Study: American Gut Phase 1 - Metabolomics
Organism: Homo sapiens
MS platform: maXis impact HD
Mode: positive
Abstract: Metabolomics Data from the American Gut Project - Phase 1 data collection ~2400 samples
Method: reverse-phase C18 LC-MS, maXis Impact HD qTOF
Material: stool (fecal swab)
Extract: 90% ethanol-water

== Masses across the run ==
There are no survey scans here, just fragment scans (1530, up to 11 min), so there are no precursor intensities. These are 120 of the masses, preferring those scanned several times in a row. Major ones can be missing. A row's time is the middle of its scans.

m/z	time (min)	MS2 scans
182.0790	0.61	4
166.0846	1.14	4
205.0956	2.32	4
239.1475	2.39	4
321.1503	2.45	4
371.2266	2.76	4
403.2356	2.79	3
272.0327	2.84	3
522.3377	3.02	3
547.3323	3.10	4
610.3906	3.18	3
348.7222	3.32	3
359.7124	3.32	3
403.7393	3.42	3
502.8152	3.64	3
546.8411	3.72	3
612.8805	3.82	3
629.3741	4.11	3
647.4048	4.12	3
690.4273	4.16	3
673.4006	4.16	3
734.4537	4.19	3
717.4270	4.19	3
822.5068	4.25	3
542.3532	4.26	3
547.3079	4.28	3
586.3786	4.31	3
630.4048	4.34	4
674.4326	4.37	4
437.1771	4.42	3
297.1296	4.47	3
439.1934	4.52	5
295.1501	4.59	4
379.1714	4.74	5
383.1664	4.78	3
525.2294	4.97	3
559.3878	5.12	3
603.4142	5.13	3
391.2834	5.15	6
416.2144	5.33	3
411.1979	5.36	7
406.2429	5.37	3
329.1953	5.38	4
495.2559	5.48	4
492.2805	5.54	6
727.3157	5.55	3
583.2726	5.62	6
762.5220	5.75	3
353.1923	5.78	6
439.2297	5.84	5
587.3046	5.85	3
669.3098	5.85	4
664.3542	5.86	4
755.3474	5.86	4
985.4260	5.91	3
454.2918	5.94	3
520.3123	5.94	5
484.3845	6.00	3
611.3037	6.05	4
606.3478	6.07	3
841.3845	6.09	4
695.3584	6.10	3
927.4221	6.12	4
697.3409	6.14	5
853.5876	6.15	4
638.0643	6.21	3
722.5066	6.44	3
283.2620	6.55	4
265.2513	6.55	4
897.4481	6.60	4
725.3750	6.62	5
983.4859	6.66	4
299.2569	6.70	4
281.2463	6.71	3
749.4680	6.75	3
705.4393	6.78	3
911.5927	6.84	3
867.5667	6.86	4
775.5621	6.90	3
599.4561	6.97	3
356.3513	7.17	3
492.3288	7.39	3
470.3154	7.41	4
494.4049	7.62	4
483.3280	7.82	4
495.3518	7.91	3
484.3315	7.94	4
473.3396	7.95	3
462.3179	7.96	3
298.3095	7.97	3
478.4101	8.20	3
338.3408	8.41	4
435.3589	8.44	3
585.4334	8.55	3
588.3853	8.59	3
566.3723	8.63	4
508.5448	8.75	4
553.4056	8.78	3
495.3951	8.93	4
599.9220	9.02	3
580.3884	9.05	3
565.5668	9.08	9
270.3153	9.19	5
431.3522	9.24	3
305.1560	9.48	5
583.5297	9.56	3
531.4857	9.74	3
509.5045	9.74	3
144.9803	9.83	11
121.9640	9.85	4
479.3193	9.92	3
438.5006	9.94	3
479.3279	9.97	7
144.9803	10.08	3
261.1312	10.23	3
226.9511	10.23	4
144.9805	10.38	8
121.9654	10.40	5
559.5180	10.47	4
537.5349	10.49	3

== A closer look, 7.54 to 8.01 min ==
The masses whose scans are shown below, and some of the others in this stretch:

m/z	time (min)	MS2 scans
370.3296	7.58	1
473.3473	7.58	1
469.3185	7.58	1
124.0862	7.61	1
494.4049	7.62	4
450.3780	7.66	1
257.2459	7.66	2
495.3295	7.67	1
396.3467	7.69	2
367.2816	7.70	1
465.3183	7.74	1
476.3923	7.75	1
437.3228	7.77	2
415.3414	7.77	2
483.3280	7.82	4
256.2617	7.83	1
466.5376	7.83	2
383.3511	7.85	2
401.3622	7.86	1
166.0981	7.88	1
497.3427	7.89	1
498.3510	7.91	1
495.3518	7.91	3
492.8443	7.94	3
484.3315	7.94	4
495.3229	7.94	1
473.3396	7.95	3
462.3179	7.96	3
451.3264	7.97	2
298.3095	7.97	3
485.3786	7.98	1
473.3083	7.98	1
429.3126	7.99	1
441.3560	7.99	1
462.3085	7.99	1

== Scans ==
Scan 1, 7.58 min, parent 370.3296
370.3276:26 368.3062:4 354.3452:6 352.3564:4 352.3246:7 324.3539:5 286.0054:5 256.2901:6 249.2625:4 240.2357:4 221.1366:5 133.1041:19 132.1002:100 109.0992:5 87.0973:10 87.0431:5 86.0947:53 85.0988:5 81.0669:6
The ion is C22H44NO3+. This scan alone may not settle the call. Some main peaks are unassigned, so the spectrum may be mixed.

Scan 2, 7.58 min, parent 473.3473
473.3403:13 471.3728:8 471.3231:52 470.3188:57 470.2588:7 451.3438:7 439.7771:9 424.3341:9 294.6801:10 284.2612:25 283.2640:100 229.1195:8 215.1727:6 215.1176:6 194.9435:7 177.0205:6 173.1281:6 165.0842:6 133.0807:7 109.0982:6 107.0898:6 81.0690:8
Tentative composition C26H49O7+. Another ion of the same compound would help confirm this. Some main peaks are unassigned, so the spectrum may be mixed.

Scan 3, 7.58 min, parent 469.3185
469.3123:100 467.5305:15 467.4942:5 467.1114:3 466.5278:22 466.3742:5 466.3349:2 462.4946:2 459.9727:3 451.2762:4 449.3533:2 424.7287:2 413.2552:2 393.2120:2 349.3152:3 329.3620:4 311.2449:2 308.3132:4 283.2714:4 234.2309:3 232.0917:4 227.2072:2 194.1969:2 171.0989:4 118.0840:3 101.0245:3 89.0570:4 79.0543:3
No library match. No confident formula. Mass differences fit C4H8 to 413.2552. Small ions: 79.0543 C6H7+.

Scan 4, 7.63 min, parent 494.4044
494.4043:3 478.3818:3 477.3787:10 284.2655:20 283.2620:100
The ion is C26H56NO7+. Some main peaks are unassigned, so the spectrum may be mixed.

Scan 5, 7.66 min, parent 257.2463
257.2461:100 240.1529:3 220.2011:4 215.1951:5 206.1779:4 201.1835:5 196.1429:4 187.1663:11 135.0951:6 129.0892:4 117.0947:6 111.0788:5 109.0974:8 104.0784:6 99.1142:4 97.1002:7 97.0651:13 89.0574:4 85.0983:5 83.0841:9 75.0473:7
C16H33O2+; most likely C16H32O2 as [M+H]+. No structure assigned.

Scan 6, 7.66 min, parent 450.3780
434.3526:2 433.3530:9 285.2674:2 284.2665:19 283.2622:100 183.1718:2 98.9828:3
The ion is C24H52NO6+. Some main peaks are unassigned, so the spectrum may be mixed.

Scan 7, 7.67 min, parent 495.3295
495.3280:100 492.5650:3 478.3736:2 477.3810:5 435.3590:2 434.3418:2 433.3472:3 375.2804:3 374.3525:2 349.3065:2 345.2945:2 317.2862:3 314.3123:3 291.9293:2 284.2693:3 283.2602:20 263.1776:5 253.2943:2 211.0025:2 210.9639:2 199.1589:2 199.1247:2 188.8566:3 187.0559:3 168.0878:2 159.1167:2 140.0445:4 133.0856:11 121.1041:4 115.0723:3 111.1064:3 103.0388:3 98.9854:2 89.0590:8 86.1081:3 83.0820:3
Tentative composition C28H47O7+. This scan alone may not settle the call.

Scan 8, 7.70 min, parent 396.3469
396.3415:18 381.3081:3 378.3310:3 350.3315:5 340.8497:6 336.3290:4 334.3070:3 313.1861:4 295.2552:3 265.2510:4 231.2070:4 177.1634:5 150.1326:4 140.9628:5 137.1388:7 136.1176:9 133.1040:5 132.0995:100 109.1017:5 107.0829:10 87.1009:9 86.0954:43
The ion is C24H46NO3+. This scan alone may not settle the call. Some main peaks are unassigned, so the spectrum may be mixed.

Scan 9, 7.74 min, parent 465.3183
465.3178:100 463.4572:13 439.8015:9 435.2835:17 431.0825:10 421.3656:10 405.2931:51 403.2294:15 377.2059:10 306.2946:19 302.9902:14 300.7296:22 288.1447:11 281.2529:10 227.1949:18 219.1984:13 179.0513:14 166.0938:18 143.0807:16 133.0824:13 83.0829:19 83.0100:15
Tentative composition C27H45O6+. This scan alone may not settle the call. Some main peaks are unassigned, so the spectrum may be mixed.

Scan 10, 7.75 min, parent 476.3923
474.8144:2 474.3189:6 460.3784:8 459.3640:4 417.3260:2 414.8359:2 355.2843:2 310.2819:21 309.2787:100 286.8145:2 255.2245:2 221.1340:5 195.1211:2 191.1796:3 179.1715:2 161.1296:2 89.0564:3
Tentative composition C26H54NO6+. This scan alone may not settle the call. Some main peaks are unassigned, so the spectrum may be mixed.

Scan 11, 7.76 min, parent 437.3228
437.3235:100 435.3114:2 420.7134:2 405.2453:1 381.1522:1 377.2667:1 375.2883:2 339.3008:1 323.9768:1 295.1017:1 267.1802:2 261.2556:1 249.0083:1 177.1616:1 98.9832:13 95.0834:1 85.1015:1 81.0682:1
Tentative composition C24H46NaO5+. Another ion of the same compound would help confirm this.
Peak assignments: m/z 85.1015 C6H13+; m/z 377.2667 C21H38NaO4+; m/z 437.3235 C24H46NaO5+ precursor

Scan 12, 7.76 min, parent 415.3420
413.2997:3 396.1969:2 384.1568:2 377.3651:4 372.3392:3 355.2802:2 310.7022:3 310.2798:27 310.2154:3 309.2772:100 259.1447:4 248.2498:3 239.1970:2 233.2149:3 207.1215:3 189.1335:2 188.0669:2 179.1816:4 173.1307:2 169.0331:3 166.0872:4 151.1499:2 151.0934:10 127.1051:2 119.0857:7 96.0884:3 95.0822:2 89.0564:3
[M+H]+ of C24H46O5; a weak lead is 2-[2-(2-hydroxyethoxy)ethoxy]ethyl (Z)-octadec-9-enoate, CCCCCCCCC=CCCCCCCCC(=O)OCCOCCOCCO or something close to it. This scan alone may not settle the call.
Peak assignments: m/z 119.0857 C9H11+; m/z 309.2772 C20H37O2+

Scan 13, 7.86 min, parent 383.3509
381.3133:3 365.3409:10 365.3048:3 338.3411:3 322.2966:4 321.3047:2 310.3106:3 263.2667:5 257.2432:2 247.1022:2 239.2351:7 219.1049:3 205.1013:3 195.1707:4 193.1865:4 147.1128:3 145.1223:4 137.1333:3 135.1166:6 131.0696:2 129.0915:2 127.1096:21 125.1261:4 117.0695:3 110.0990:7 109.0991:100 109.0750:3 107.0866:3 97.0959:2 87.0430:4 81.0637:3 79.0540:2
The ion is C24H47O3+. This scan alone may not settle the call. Some main peaks are unassigned, so the spectrum may be mixed.

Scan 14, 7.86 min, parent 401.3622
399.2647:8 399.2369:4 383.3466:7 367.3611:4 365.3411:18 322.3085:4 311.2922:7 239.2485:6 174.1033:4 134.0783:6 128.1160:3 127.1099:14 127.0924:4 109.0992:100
The ion is C24H49O4+. Another ion of the same compound would help confirm this. Some main peaks are unassigned, so the spectrum may be mixed.

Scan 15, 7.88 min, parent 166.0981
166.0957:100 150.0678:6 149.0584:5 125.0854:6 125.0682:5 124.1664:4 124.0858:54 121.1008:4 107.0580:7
C8H12N3O+; most likely C8H11N3O as [M+H]+. No structure assigned. This scan alone may not settle the call.
Peak assignments: m/z 124.0858 C6H10N3+; m/z 166.0957 C8H12N3O+ precursor
Candidates for C8H11N3O [M+H]+, with the chance of each: N-(2,5-dimethylpyrimidin-4-yl)acetamide, CC(=O)Nc1nc(C)ncc1C (in silico): 0.07; CC(=O)Nc1cnc(C)nc1C (in silico): 0.03; CC(=O)Nc1nc(C)cnc1C (in silico): 0.03; other: 0.87

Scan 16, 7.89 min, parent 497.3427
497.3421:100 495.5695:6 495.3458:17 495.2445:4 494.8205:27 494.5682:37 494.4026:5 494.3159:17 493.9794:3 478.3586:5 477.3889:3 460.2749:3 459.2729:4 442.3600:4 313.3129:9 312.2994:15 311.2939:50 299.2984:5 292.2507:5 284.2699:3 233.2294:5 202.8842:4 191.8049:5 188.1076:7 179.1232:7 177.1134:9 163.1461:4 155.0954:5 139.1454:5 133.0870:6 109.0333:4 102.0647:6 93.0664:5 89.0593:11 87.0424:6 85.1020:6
Tentative composition C26H50NaO7+. Another ion of the same compound would help confirm this.

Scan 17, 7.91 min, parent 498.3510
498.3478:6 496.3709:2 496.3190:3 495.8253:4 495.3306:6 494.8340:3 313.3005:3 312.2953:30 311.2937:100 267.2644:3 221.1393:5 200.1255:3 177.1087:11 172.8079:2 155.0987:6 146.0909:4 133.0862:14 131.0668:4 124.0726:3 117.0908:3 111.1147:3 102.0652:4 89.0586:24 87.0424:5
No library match. No confident formula. Small ions: 89.0586 C4H9O2+. Possible markers: 89.0586 (polyethylene glycol unit).

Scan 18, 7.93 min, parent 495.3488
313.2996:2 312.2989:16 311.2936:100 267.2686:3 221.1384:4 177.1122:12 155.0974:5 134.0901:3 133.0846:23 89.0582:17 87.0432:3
Tentative composition C32H47O4+. This scan alone may not settle the call.
Peak assignments: m/z 311.2936 C20H39O2+

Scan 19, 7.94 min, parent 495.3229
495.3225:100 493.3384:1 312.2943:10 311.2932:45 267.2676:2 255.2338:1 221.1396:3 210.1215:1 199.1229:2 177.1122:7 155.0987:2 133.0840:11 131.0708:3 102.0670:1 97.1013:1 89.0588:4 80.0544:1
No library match. No confident formula. Small ions: 131.0708 C6H11O3+, 89.0588 C4H9O2+.

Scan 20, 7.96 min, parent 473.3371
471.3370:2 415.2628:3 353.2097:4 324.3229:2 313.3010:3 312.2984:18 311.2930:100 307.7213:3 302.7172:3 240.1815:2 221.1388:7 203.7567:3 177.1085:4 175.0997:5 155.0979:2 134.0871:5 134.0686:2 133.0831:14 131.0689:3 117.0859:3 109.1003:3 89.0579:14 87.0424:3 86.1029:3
[M+Na]+ of C31H46O2; a weak lead is Phylloquinone, CC(=CCC1=C(C)C(=O)c2ccccc2C1=O)CCCC(C)CCCC(C)CCCC(C)C or something close to it. This scan alone may not settle the call.
Peak assignments: m/z 311.2930 C20H39O2+

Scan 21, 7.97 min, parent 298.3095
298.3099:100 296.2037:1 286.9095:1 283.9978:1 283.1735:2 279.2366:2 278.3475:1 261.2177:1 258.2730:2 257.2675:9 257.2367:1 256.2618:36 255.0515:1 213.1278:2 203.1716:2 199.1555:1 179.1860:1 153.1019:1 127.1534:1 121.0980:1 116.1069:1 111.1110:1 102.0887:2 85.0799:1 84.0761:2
C19H40NO+; most likely C19H39NO as [M+H]+. No structure assigned. This scan alone may not settle the call.
Peak assignments: m/z 116.1069 C6H14NO+; m/z 256.2618 C16H34NO+; m/z 298.3099 C19H40NO+ precursor
Candidates for C19H39NO [M+H]+, with the chance of each: Hexadecanoic acid propylamide, CCCCCCCCCCCCCCCC(=O)NCCC: 0.26; Palmitoylisopropylamide, CCCCCCCCCCCCCCCC(=O)NC(C)C: 0.06; other: 0.68

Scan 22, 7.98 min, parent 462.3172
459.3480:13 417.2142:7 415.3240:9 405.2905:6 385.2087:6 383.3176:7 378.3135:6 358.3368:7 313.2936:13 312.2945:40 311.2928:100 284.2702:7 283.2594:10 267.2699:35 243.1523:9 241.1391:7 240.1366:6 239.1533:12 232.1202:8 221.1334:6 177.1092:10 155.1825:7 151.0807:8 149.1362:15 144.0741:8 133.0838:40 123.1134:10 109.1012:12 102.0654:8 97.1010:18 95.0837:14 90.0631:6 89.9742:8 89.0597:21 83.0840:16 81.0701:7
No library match. No confident formula. Small ions: 109.1012 C8H13+, 102.0654 C3H8N3O+, 97.1010 C7H13+, 89.0597 C4H9O2+, 81.0701 C6H9+. Possible markers: 89.0597 (polyethylene glycol unit).

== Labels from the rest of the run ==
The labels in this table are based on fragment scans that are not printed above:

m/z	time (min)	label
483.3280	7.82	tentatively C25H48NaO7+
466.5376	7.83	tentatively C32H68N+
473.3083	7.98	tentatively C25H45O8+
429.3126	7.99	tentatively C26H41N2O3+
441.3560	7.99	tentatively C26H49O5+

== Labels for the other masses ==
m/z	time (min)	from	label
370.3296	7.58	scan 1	probably C22H44NO3+ (the spectrum may be mixed)
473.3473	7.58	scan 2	tentatively C26H49O7+ (the spectrum may be mixed)
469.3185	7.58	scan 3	unlabelled
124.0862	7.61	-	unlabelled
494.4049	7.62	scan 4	probably C26H56NO7+ (the spectrum may be mixed)
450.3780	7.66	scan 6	probably C24H52NO6+ (the spectrum may be mixed)
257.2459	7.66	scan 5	probably C16H32O2 [M+H]+
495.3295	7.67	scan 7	tentatively C28H47O7+
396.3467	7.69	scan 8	probably C24H46NO3+ (the spectrum may be mixed)
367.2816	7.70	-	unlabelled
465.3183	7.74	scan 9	tentatively C27H45O6+ (the spectrum may be mixed)
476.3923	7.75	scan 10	tentatively C26H54NO6+ (the spectrum may be mixed)
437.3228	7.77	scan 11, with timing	probably [M+Na]+ of the molecule that gives 415.3414 (C24H46O5), usually a lab contaminant
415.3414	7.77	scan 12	tentatively 2-[2-(2-hydroxyethoxy)ethoxy]ethyl (Z)-octadec-9-enoate or an isomer, C24H46O5 [M+H]+, usually a lab contaminant
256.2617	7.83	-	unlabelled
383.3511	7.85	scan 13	probably C24H47O3+ (the spectrum may be mixed)
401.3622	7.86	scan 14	probably C24H49O4+ (the spectrum may be mixed)
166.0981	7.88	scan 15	probably C8H11N3O [M+H]+
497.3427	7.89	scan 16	tentatively C26H50NaO7+
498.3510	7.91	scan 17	unlabelled
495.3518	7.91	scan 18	tentatively C32H47O4+
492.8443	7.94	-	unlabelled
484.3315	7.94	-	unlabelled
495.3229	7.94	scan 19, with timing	probably [M+2Na-H]+ of the molecule that gives 473.3396 (tentatively Phylloquinone or an isomer)
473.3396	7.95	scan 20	tentatively Phylloquinone or an isomer, C31H46O2 [M+Na]+
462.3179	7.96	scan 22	unlabelled
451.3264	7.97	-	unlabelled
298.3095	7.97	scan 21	probably C19H39NO [M+H]+
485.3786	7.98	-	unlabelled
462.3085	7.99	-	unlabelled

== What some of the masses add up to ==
- At 7.77 min, 2 masses probably come from one molecule, tentatively 2-[2-(2-hydroxyethoxy)ethoxy]ethyl (Z)-octadec-9-enoate or an isomer (C24H46O5), usually a lab contaminant: 415.3414 [M+H]+ and 437.3228 [M+Na]+.
- At 7.95 min, 2 masses probably come from one molecule, tentatively Phylloquinone or an isomer (C31H46O2): 473.3396 [M+Na]+ and 495.3229 [M+2Na-H]+.